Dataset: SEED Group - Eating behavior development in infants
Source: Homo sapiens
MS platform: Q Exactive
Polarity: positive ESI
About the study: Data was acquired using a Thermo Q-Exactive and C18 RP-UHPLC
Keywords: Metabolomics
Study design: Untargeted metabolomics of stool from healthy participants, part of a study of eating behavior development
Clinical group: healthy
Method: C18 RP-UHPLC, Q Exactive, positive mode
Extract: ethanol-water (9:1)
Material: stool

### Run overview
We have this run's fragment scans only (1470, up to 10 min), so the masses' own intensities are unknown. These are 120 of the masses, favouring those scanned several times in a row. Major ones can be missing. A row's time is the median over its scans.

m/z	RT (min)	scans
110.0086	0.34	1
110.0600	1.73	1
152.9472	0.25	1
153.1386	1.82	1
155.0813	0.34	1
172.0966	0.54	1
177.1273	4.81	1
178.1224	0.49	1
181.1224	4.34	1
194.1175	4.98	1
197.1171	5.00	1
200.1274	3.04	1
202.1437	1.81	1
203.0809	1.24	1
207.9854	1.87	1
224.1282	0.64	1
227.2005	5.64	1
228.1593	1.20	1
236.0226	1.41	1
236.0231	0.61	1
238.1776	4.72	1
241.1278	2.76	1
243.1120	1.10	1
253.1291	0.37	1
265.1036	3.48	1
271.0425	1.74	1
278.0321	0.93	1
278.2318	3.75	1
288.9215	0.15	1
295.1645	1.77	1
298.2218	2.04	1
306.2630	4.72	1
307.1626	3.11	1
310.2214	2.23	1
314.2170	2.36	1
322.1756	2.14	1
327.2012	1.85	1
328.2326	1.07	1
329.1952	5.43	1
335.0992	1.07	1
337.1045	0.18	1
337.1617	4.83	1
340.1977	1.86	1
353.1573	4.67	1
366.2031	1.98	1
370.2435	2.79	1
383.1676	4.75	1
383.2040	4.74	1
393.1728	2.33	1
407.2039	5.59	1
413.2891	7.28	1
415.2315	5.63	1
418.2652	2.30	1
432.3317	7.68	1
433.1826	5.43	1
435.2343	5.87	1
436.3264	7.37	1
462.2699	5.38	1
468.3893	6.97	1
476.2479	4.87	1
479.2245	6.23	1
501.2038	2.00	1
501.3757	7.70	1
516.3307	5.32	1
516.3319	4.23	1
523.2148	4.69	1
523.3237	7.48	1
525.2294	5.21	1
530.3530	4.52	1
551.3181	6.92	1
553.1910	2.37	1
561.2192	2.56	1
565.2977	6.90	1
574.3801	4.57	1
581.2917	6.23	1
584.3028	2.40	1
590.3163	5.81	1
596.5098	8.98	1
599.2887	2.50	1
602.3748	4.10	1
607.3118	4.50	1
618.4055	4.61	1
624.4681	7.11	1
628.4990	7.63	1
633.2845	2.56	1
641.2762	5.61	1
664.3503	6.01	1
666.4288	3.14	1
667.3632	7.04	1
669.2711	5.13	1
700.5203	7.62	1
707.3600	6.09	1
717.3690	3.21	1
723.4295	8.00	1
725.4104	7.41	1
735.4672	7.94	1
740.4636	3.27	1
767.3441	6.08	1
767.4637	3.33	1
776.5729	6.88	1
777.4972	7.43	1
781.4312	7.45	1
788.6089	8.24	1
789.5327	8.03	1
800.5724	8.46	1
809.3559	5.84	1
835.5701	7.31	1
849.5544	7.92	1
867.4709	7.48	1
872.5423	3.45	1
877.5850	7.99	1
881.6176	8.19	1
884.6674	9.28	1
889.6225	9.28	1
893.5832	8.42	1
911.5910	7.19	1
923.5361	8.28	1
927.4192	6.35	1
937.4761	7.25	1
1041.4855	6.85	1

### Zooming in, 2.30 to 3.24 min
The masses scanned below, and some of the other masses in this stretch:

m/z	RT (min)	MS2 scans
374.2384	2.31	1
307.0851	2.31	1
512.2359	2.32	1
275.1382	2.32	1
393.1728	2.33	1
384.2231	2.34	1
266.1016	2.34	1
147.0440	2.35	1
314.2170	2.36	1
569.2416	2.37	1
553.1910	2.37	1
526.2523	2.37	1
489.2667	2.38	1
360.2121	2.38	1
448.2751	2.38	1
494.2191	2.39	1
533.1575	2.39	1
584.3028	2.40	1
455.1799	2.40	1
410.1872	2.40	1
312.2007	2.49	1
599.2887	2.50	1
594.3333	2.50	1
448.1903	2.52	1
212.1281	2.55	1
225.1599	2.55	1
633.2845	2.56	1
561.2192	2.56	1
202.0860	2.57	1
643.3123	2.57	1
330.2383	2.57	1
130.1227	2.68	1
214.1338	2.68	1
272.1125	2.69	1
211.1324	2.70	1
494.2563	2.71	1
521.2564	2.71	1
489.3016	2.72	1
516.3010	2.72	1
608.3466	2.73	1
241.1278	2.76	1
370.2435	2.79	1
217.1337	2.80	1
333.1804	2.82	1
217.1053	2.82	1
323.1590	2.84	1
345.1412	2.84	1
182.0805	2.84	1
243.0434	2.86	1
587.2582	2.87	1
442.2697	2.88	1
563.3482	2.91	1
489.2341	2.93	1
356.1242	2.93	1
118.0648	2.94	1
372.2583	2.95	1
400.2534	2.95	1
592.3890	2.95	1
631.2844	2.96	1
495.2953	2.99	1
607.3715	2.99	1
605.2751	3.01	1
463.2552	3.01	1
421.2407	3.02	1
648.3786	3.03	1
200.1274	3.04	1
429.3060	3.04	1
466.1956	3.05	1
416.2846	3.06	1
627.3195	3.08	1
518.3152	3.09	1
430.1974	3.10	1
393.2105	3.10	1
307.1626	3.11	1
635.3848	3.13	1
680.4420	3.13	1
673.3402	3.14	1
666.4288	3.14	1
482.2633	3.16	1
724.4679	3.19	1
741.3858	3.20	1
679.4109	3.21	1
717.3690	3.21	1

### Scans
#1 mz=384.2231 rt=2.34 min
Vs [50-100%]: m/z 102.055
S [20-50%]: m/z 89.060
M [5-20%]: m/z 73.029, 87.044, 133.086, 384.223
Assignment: Ion C16H34NO9+, likely [M+H]+ of C16H33NO9; structure open.
Structure candidates for C16H33NO9 [M+H]+, most likely first: CNC(=O)OCCOCCOCCOCCOCCOCCOCCO 24%; NC(=O)COCCOCCOCCOCCOCCOCCOCCO (in silico) 12%; not listed 64%
Peak formulas, by exact mass: m/z 73.029 C3H5O2+; m/z 87.044 C4H7O2+; m/z 89.060 C4H9O2+; m/z 102.055 C4H8NO2+; m/z 384.223 precursor

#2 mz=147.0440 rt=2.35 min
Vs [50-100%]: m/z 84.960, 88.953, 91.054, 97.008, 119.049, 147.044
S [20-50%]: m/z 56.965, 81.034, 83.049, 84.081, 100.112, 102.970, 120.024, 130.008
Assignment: Neutral losses: CO to 119.049. Low-mass fragments fit 91.054 C7H7+, 84.081 C5H10N+, 83.049 C5H7O+, 81.034 C5H5O+. Formula: undetermined. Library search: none.

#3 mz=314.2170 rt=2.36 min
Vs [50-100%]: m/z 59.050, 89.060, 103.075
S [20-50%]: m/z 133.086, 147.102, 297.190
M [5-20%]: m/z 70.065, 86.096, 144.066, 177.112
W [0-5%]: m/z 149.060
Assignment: Likely hexaethylene glycol monomethyl ether, COCCOCCOCCOCCOCCOCCO (C13H28O7, [M+NH4]+).
Structure candidates for C13H28O7 [M+NH4]+, most likely first: hexaethylene glycol monomethyl ether, COCCOCCOCCOCCOCCOCCO 78%; not listed 22%
Peak formulas, by exact mass: m/z 59.050 C3H7O+; m/z 89.060 C4H9O2+; m/z 103.075 C5H11O2+ (piece *CCOCCOC); m/z 147.102 C7H15O3+ (piece *CCOCCOCCOC); m/z 149.060 C9H9O2+; m/z 297.190 C13H29O7+ loss of NH3

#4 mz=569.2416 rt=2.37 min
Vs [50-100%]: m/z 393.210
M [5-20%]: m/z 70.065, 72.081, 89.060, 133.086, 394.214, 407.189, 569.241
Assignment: Neutral losses: C6H8O6 to 393.210. Low-mass fragments fit 89.060 C4H9O2+, 72.081 C4H10N+, 70.065 C4H8N+. Formula: undetermined. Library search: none.

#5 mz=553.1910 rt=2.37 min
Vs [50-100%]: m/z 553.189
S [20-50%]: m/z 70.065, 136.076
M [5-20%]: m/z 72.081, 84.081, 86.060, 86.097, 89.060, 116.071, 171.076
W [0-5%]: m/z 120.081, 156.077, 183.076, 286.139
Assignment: Low-mass fragments fit 171.076 C7H11N2O3+, 156.077 C6H10N3O2+, 136.076 C8H10NO+, 120.081 C8H10N+, 116.071 C5H10NO2+, 89.060 C4H9O2+, 86.097 C5H12N+, 86.060 C4H8NO+, 84.081 C5H10N+, 72.081 C4H10N+, 70.065 C4H8N+. Formula: undetermined. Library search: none.

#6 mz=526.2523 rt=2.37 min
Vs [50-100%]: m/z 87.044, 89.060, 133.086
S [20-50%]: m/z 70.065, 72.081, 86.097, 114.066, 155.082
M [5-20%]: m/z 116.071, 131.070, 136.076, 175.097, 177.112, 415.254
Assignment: Low-mass fragments fit 136.076 C8H10NO+, 131.070 C6H11O3+, 116.071 C5H10NO2+, 89.060 C4H9O2+, 87.044 C4H7O2+, 86.097 C5H12N+, 72.081 C4H10N+, 70.065 C4H8N+. Formula: undetermined. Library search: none.

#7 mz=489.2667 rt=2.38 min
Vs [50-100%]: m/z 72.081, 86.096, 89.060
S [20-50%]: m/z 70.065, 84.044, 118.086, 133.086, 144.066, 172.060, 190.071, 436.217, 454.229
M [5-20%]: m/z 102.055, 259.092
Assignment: Neutral losses: H2O + NH3 to 454.229. Low-mass fragments fit 144.066 C6H10NO3+, 118.086 C5H12NO2+, 102.055 C4H8NO2+, 89.060 C4H9O2+, 86.096 C5H12N+, 84.044 C4H6NO+, 72.081 C4H10N+, 70.065 C4H8N+. Formula: undetermined. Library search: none.

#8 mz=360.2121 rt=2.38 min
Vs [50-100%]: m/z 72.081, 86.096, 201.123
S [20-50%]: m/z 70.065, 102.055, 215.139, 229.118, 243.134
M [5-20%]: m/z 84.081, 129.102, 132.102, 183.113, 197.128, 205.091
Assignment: Ion C16H30N3O6+, likely [M+H]+ of C16H29N3O6; structure open.
Structure candidates for C16H29N3O6 [M+H]+, most likely first: Val-Glu-Ile, CCC(C)C(NC(=O)C(CCC(=O)O)NC(=O)C(N)C(C)C)C(=O)O 7%; Glu-Val-Ile, CCC(C)C(NC(=O)C(NC(=O)C(N)CCC(=O)O)C(C)C)C(=O)O 3%; not listed 90%
Peak formulas, by exact mass: m/z 70.065 C4H8N+; m/z 72.081 C4H10N+; m/z 84.081 C5H10N+; m/z 86.096 C5H12N+; m/z 102.055 C4H8NO2+; m/z 129.102 C6H13N2O+; m/z 132.102 C6H14NO2+; m/z 183.113 C9H15N2O2+; m/z 197.128 C10H17N2O2+; m/z 201.123 C9H17N2O3+; m/z 215.139 C10H19N2O3+; m/z 229.118 C10H17N2O4+; m/z 243.134 C11H19N2O4+

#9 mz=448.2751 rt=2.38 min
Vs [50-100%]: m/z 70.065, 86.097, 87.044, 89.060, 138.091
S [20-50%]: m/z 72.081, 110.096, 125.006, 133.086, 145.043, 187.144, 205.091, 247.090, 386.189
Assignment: Tentative composition C18H42NO11+. This ion alone may not settle the call.
Peak formulas, by exact mass: m/z 70.065 C4H8N+; m/z 72.081 C4H10N+; m/z 86.097 C5H12N+; m/z 87.044 C4H7O2+; m/z 89.060 C4H9O2+; m/z 110.096 C7H12N+; m/z 138.091 C8H12NO+

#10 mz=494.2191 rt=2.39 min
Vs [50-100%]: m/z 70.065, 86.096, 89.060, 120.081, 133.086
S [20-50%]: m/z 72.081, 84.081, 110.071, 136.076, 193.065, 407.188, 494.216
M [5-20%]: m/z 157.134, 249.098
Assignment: Low-mass fragments fit 157.134 C8H17N2O+, 136.076 C8H10NO+, 120.081 C8H10N+, 89.060 C4H9O2+, 86.096 C5H12N+, 84.081 C5H10N+, 72.081 C4H10N+, 70.065 C4H8N+. Formula: undetermined. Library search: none.

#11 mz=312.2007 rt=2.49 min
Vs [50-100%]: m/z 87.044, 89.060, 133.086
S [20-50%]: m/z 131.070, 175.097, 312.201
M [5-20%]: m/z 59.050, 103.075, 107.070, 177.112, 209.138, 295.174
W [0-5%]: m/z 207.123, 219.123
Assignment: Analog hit: Hexaethylene glycol | OCCOCCOCCOCCOCCOCCO | [M+H]+ | delta +29.0265 | +CH3N. That gives C13H29NO7 ([M+H]+). Treat the relationship as a lead only.
Peak formulas, by exact mass: m/z 59.050 C3H7O+; m/z 87.044 C4H7O2+; m/z 89.060 C4H9O2+; m/z 103.075 C5H11O2+; m/z 131.070 C6H11O3+; m/z 177.112 C8H17O4+; m/z 312.201 precursor

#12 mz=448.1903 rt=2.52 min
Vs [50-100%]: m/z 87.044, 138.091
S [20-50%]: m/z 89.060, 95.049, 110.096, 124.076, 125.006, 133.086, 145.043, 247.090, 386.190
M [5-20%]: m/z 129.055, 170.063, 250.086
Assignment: Low-mass fragments fit 129.055 C6H9O3+, 110.096 C7H12N+, 89.060 C4H9O2+, 87.044 C4H7O2+. Ranked ion formulas (unconfirmed): C22H30N3O5S+ 0.44. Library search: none.

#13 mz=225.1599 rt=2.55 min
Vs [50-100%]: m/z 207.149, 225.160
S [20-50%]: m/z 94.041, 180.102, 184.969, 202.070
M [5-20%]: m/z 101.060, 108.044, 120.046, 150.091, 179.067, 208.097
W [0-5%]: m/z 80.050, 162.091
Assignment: Ion formula C12H21N2O2+; adduct and structure open.
Peak formulas, by exact mass: m/z 80.050 C5H6N+; m/z 94.041 C6H6O+•; m/z 101.060 C5H9O2+; m/z 108.044 C6H6NO+; m/z 150.091 C9H12NO+ loss of C3H9NO; m/z 162.091 C10H12NO+; m/z 180.102 C10H14NO2+ loss of C2H7N; m/z 207.149 C12H19N2O+ loss of H2O; m/z 225.160 precursor

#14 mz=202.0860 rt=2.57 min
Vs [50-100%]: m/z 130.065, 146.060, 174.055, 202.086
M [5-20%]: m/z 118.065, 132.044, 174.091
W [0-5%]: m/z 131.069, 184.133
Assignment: Ion formula C12H12NO2+; adduct and structure open.
Peak formulas, by exact mass: m/z 118.065 C8H8N+ loss of C4H4O2; m/z 130.065 C9H8N+ loss of C3H4O2; m/z 132.044 C8H6NO+ loss of C4H6O; m/z 146.060 C9H8NO+ loss of C3H4O; m/z 174.055 C10H8NO2+ loss of C2H4; m/z 174.091 C11H12NO+ loss of CO; m/z 202.086 precursor

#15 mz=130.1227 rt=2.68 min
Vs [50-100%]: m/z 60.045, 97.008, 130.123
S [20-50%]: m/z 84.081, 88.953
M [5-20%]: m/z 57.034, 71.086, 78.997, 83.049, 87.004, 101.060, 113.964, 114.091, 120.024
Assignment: Ion C7H16NO+, likely [M+H]+ of C7H15NO; structure open.

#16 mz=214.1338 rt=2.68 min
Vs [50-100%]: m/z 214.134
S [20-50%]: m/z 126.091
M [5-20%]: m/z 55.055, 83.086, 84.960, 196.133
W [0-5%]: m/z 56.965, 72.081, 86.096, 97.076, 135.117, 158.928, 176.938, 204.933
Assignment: Low-mass fragments fit 135.117 C10H15+, 72.081 C4H10N+, 55.055 C4H7+. Formula: undetermined. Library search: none.

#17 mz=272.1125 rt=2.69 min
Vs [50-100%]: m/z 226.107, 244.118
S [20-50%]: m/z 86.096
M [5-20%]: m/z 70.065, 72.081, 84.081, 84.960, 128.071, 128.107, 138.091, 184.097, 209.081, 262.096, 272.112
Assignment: Tentative composition C12H18NO6+.
Peak formulas, by exact mass: m/z 70.065 C4H8N+; m/z 72.081 C4H10N+; m/z 84.081 C5H10N+; m/z 86.096 C5H12N+; m/z 128.071 C6H10NO2+; m/z 128.107 C7H14NO+; m/z 138.091 C8H12NO+; m/z 184.097 C9H14NO3+ loss of C3H4O3; m/z 209.081 C11H13O4+ loss of CH5NO2; m/z 226.107 C11H16NO4+ loss of CH2O2; m/z 244.118 C11H18NO5+ loss of CO; m/z 272.112 precursor

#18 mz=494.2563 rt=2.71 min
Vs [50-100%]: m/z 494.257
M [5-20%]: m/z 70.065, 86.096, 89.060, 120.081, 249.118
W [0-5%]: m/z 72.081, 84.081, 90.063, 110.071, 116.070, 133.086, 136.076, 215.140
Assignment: Tentative composition C20H41NNaO11+. This ion alone may not settle the call.
Peak formulas, by exact mass: m/z 70.065 C4H8N+; m/z 72.081 C4H10N+; m/z 84.081 C5H10N+; m/z 86.096 C5H12N+; m/z 89.060 C4H9O2+; m/z 116.070 C5H10NO2+; m/z 120.081 C8H10N+; m/z 136.076 C8H10NO+; m/z 494.257 precursor

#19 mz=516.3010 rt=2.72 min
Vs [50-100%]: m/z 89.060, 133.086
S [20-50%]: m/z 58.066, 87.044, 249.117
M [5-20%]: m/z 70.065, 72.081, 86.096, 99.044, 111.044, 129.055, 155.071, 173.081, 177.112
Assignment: Ion formula C22H46NO12+; adduct and structure open.
Peak formulas, by exact mass: m/z 87.044 C4H7O2+; m/z 89.060 C4H9O2+; m/z 99.044 C5H7O2+; m/z 111.044 C6H7O2+; m/z 129.055 C6H9O3+; m/z 155.071 C8H11O3+; m/z 173.081 C8H13O4+; m/z 177.112 C8H17O4+

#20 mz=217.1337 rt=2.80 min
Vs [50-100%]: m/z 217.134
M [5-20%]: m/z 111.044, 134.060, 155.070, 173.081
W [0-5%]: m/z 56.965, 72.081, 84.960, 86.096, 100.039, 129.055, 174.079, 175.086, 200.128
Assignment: Neutral losses: C3H6 to 175.086. Low-mass fragments fit 72.081 C4H10N+. Formula: undetermined. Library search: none.

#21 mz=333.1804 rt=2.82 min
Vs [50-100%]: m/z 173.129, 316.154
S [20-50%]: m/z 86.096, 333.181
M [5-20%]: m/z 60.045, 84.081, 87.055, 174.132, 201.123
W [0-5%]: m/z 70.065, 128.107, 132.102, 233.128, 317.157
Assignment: Tentative composition C18H25N2O4+.
Peak formulas, by exact mass: m/z 60.045 C2H6NO+; m/z 70.065 C4H8N+; m/z 84.081 C5H10N+; m/z 86.096 C5H12N+; m/z 87.055 C3H7N2O+; m/z 128.107 C7H14NO+; m/z 132.102 C6H14NO2+; m/z 173.129 C8H17N2O2+; m/z 201.123 C9H17N2O3+; m/z 233.128 C13H17N2O2+; m/z 316.154 C18H22NO4+ loss of NH3; m/z 333.181 precursor

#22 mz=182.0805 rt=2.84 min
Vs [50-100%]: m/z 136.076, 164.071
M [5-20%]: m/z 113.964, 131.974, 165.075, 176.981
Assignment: Ion C9H12NO3+, likely [M+H]+ of C9H11NO3; structure open.
Peak formulas, by exact mass: m/z 136.076 C8H10NO+ loss of CH2O2; m/z 164.071 C9H10NO2+ loss of H2O

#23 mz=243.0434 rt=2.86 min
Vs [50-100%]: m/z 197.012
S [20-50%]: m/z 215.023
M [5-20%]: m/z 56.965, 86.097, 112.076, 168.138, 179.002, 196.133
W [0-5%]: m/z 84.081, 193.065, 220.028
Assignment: Low-mass fragments fit 112.076 C6H10NO+. Formula: undetermined. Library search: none.

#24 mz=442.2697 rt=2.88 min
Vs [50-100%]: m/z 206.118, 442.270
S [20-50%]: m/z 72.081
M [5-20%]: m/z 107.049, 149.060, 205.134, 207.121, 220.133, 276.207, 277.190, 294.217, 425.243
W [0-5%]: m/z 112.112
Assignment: Ion C25H36N3O4+, likely [M+H]+ of C25H35N3O4; structure open. Likely class: Phenols.
Structure candidates for C25H35N3O4 [M+H]+, most likely first: NCCCCN(CCCNC(=O)CCc1ccc(O)cc1)C(=O)CCc1ccc(O)cc1 (in silico) 17%; O=C(CCc1ccc(O)cc1)NCCCCNCCCNC(=O)CCc1ccc(O)cc1 (in silico) 3%; not listed 80%
Peak formulas, by exact mass: m/z 72.081 C4H10N+; m/z 107.049 C7H7O+; m/z 112.112 C7H14N+; m/z 149.060 C9H9O2+; m/z 205.134 C12H17N2O+; m/z 206.118 C12H16NO2+; m/z 220.133 C13H18NO2+; m/z 276.207 C16H26N3O+; m/z 277.190 C16H25N2O2+; m/z 294.217 C16H28N3O2+; m/z 425.243 C25H33N2O4+ loss of NH3; m/z 442.270 precursor

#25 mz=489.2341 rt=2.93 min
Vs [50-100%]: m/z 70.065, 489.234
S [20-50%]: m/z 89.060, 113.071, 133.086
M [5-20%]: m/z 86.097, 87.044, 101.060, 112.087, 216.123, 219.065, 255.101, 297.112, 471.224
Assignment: Ion C24H33N4O7+, likely [M+H]+ of C24H32N4O7; structure open. A better scan would help confirm this.
Peak formulas, by exact mass: m/z 70.065 C4H8N+; m/z 86.097 C5H12N+; m/z 87.044 C4H7O2+; m/z 101.060 C5H9O2+; m/z 112.087 C5H10N3+; m/z 113.071 C5H9N2O+; m/z 216.123 C10H18NO4+; m/z 219.065 C12H11O4+; m/z 255.101 C16H15O3+; m/z 297.112 C18H17O4+; m/z 471.224 C24H31N4O6+ loss of H2O; m/z 489.234 precursor

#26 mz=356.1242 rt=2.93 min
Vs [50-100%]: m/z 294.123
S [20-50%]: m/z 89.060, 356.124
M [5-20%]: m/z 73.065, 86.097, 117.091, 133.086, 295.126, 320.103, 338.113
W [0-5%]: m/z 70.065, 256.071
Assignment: Ion C18H18N3O5+, likely [M+H]+ of C18H17N3O5; structure open.
Peak formulas, by exact mass: m/z 70.065 C4H8N+; m/z 73.065 C4H9O+; m/z 256.071 C13H10N3O3+; m/z 294.123 C17H16N3O2+ loss of CH2O3; m/z 320.103 C18H14N3O3+ loss of 2 H2O; m/z 338.113 C18H16N3O4+ loss of H2O; m/z 356.124 precursor

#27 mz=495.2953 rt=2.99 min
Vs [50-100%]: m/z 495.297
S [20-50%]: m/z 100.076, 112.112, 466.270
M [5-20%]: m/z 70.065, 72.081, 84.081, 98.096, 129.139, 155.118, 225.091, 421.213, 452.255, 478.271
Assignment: Ion C28H39N4O4+, likely [M+H]+ of C28H38N4O4; structure open.
Structure candidates for C28H38N4O4 [M+H]+, most likely first: O=C1CC2NCCCNCCCCN(CCCN1)C(=O)CCc1ccc(O)c(c1)Oc1ccc2cc1 (in silico) 17%; O=C1CC2NCCCNCCCCN(CCCN1)C(=O)C(Cc1ccc(O)cc1)c1cc2ccc1O (in silico) 3%; not listed 80%
Peak formulas, by exact mass: m/z 70.065 C4H8N+; m/z 72.081 C4H10N+; m/z 84.081 C5H10N+; m/z 98.096 C6H12N+; m/z 100.076 C5H10NO+; m/z 112.112 C7H14N+; m/z 129.139 C7H17N2+; m/z 155.118 C8H15N2O+; m/z 225.091 C15H13O2+; m/z 421.213 C25H29N2O4+ loss of C3H10N2; m/z 452.255 C26H34N3O4+ loss of C2H5N; m/z 466.270 C27H36N3O4+ loss of CH3N; m/z 478.271 C28H36N3O4+ loss of NH3; m/z 495.297 precursor

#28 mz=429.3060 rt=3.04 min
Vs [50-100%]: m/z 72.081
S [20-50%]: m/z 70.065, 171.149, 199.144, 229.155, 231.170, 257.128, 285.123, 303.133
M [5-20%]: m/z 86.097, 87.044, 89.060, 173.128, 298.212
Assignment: Ion C21H41N4O5+, likely [M+H]+ of C21H40N4O5; structure open. A better scan would help confirm this.
Peak formulas, by exact mass: m/z 70.065 C4H8N+; m/z 72.081 C4H10N+; m/z 86.097 C5H12N+; m/z 87.044 C4H7O2+; m/z 171.149 C9H19N2O+; m/z 173.128 C8H17N2O2+; m/z 199.144 C10H19N2O2+; m/z 229.155 C11H21N2O3+; m/z 231.170 C11H23N2O3+; m/z 298.212 C15H28N3O3+

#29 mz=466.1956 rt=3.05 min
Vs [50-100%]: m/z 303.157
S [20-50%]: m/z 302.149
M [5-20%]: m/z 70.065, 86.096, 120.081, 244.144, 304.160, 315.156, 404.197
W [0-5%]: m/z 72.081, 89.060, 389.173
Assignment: Low-mass fragments fit 120.081 C8H10N+, 86.096 C5H12N+, 70.065 C4H8N+. Formula: undetermined. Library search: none.

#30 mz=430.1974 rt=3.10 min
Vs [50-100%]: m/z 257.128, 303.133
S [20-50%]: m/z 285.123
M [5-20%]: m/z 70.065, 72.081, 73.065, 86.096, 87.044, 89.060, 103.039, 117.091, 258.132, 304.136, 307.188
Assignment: Ranked ion formulas (unconfirmed): C22H28N3O6+ 0.58. If right, neutral C22H27N3O6, [M+H]+. If C22H28N3O6+: fragments: 303.133 C16H19N2O4+, 285.123 C16H17N2O3+, 257.128 C15H17N2O2+, 117.091 C6H13O2+, 103.039 C4H7O3+, 87.044 C4H7O2+, 86.096 C5H12N+, 73.065 C4H9O+, 72.081 C4H10N+, 70.065 C4H8N+. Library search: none.

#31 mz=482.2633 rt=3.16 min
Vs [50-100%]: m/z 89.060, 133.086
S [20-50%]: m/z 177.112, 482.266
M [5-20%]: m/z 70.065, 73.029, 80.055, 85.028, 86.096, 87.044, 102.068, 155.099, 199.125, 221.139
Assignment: Low-mass fragments fit 89.060 C4H9O2+, 87.044 C4H7O2+, 86.096 C5H12N+, 85.028 C4H5O2+, 73.029 C3H5O2+, 70.065 C4H8N+. Formula: undetermined. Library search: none.

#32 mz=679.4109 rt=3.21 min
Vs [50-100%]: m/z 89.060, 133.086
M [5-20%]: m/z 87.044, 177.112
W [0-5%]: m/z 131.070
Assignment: Likely HO-PEG15-OH, OCCOCCOCCOCCOCCOCCOCCOCCOCCOCCOCCOCCOCCOCCOCCO (C30H62O16, [M+H]+). Likely class: Organooxygen compounds.
Structure candidates for C30H62O16 [M+H]+, most likely first: HO-PEG15-OH, OCCOCCOCCOCCOCCOCCOCCOCCOCCOCCOCCOCCOCCOCCOCCO 86%; not listed 14%
Peak formulas, by exact mass: m/z 87.044 C4H7O2+; m/z 89.060 C4H9O2+ (piece *CCOCCO); m/z 131.070 C6H11O3+; m/z 177.112 C8H17O4+ (piece *CCOCCOCCOCCO)

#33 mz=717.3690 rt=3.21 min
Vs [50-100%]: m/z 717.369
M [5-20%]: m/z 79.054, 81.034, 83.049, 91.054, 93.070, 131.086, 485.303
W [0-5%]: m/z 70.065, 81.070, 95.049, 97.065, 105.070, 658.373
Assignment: Comes out with scan 32, and together they fit one molecule, C30H62O16, as [M+H]+ there and [M+K]+ here. Without that clue: Low-mass fragments fit 131.086 C10H11+, 105.070 C8H9+, 97.065 C6H9O+, 93.070 C7H9+, 91.054 C7H7+, 83.049 C5H7O+, 81.070 C6H9+, 81.034 C5H5O+, 79.054 C6H7+, 70.065 C4H8N+. Formula: undetermined. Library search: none.

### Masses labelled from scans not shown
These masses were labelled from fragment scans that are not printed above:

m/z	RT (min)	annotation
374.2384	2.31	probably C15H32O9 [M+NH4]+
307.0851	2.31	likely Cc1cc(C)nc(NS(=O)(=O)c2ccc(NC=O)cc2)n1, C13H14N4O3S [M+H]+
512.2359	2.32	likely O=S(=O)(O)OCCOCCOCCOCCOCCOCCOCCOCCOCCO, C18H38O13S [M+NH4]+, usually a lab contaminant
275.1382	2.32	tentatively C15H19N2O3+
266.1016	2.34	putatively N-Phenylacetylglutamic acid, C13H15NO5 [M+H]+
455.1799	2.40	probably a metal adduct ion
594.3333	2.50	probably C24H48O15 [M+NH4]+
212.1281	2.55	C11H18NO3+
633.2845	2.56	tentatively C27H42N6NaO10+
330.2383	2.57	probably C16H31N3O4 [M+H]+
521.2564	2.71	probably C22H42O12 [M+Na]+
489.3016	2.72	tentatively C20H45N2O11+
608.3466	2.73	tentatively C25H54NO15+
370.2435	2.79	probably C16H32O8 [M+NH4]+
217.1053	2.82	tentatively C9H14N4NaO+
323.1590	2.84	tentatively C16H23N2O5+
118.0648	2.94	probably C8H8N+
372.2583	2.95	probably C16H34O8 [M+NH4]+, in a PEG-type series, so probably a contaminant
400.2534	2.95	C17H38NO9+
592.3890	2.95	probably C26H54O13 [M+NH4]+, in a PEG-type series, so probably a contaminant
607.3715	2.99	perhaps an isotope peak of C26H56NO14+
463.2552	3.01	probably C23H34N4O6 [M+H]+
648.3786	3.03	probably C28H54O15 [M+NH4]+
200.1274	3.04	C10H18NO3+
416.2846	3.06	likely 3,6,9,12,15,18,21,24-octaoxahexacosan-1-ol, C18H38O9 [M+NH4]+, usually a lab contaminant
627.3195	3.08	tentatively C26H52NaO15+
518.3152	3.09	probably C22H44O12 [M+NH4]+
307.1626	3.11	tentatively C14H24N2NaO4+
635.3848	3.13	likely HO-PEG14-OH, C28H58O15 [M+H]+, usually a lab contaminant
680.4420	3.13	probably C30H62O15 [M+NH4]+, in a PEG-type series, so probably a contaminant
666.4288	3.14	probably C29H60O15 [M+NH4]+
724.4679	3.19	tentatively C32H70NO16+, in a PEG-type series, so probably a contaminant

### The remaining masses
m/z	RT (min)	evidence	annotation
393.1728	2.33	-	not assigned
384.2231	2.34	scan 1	probably C16H33NO9 [M+H]+
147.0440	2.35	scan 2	not assigned
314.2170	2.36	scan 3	likely hexaethylene glycol monomethyl ether, C13H28O7 [M+NH4]+, usually a lab contaminant
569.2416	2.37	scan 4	not assigned
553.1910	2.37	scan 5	not assigned
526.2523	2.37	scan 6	not assigned
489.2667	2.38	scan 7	not assigned
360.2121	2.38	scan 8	probably C16H29N3O6 [M+H]+
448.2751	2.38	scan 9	tentatively C18H42NO11+
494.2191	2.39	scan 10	not assigned
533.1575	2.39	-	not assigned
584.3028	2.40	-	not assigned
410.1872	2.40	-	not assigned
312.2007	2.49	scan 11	probably C13H29NO7 [M+H]+
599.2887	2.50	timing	probably [M+Na]+ of the molecule that gives 594.3333 (C24H48O15)
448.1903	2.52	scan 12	not assigned
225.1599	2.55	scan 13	C12H21N2O2+
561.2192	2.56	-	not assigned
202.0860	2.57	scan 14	C12H12NO2+
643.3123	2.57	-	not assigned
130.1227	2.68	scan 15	probably C7H15NO [M+H]+
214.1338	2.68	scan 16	not assigned
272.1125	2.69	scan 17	tentatively C12H18NO6+
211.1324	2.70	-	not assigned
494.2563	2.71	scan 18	tentatively C20H41NNaO11+
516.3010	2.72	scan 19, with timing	probably [M+NH4]+ of the molecule that gives 521.2564 (C22H42O12)
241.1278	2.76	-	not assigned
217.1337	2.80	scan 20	not assigned
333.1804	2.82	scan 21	tentatively C18H25N2O4+
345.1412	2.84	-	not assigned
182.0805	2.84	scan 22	probably C9H11NO3 [M+H]+
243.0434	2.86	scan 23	not assigned
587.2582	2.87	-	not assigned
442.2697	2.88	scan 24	probably C25H35N3O4 [M+H]+
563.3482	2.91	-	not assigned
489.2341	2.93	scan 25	probably C24H32N4O7 [M+H]+
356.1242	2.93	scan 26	probably C18H17N3O5 [M+H]+
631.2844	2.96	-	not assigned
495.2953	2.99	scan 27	probably C28H38N4O4 [M+H]+
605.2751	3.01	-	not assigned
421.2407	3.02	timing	probably [M+Na]+ of the molecule that gives 416.2846 (likely 3,6,9,12,15,18,21,24-octaoxahexacosan-1-ol), usually a lab contaminant
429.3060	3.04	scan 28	probably C21H40N4O5 [M+H]+
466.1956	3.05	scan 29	not assigned
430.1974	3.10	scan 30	not assigned
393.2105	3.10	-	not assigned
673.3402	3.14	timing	probably [M+K]+ of the molecule that gives 635.3848 (likely HO-PEG14-OH), usually a lab contaminant
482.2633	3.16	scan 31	not assigned
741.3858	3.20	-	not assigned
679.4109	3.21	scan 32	likely HO-PEG15-OH, C30H62O16 [M+H]+, usually a lab contaminant
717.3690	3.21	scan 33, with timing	probably [M+K]+ of the molecule that gives 679.4109 (likely HO-PEG15-OH), usually a lab contaminant

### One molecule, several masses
- At 2.50 min, 2 masses probably come from one molecule, C24H48O15: 594.3333 [M+NH4]+ and 599.2887 [M+Na]+.
- At 2.71 min, 2 masses probably come from one molecule, C22H42O12: 521.2564 [M+Na]+ and 516.3010 [M+NH4]+.
- At 3.06 min, 2 masses probably come from one molecule, likely 3,6,9,12,15,18,21,24-octaoxahexacosan-1-ol (C18H38O9), usually a lab contaminant: 416.2846 [M+NH4]+ and 421.2407 [M+Na]+.
- At 3.13 min, 2 masses probably come from one molecule, likely HO-PEG14-OH (C28H58O15), usually a lab contaminant: 635.3848 [M+H]+ and 673.3402 [M+K]+.
- At 3.21 min, 2 masses probably come from one molecule, likely HO-PEG15-OH (C30H62O16), usually a lab contaminant: 679.4109 [M+H]+ and 717.3690 [M+K]+.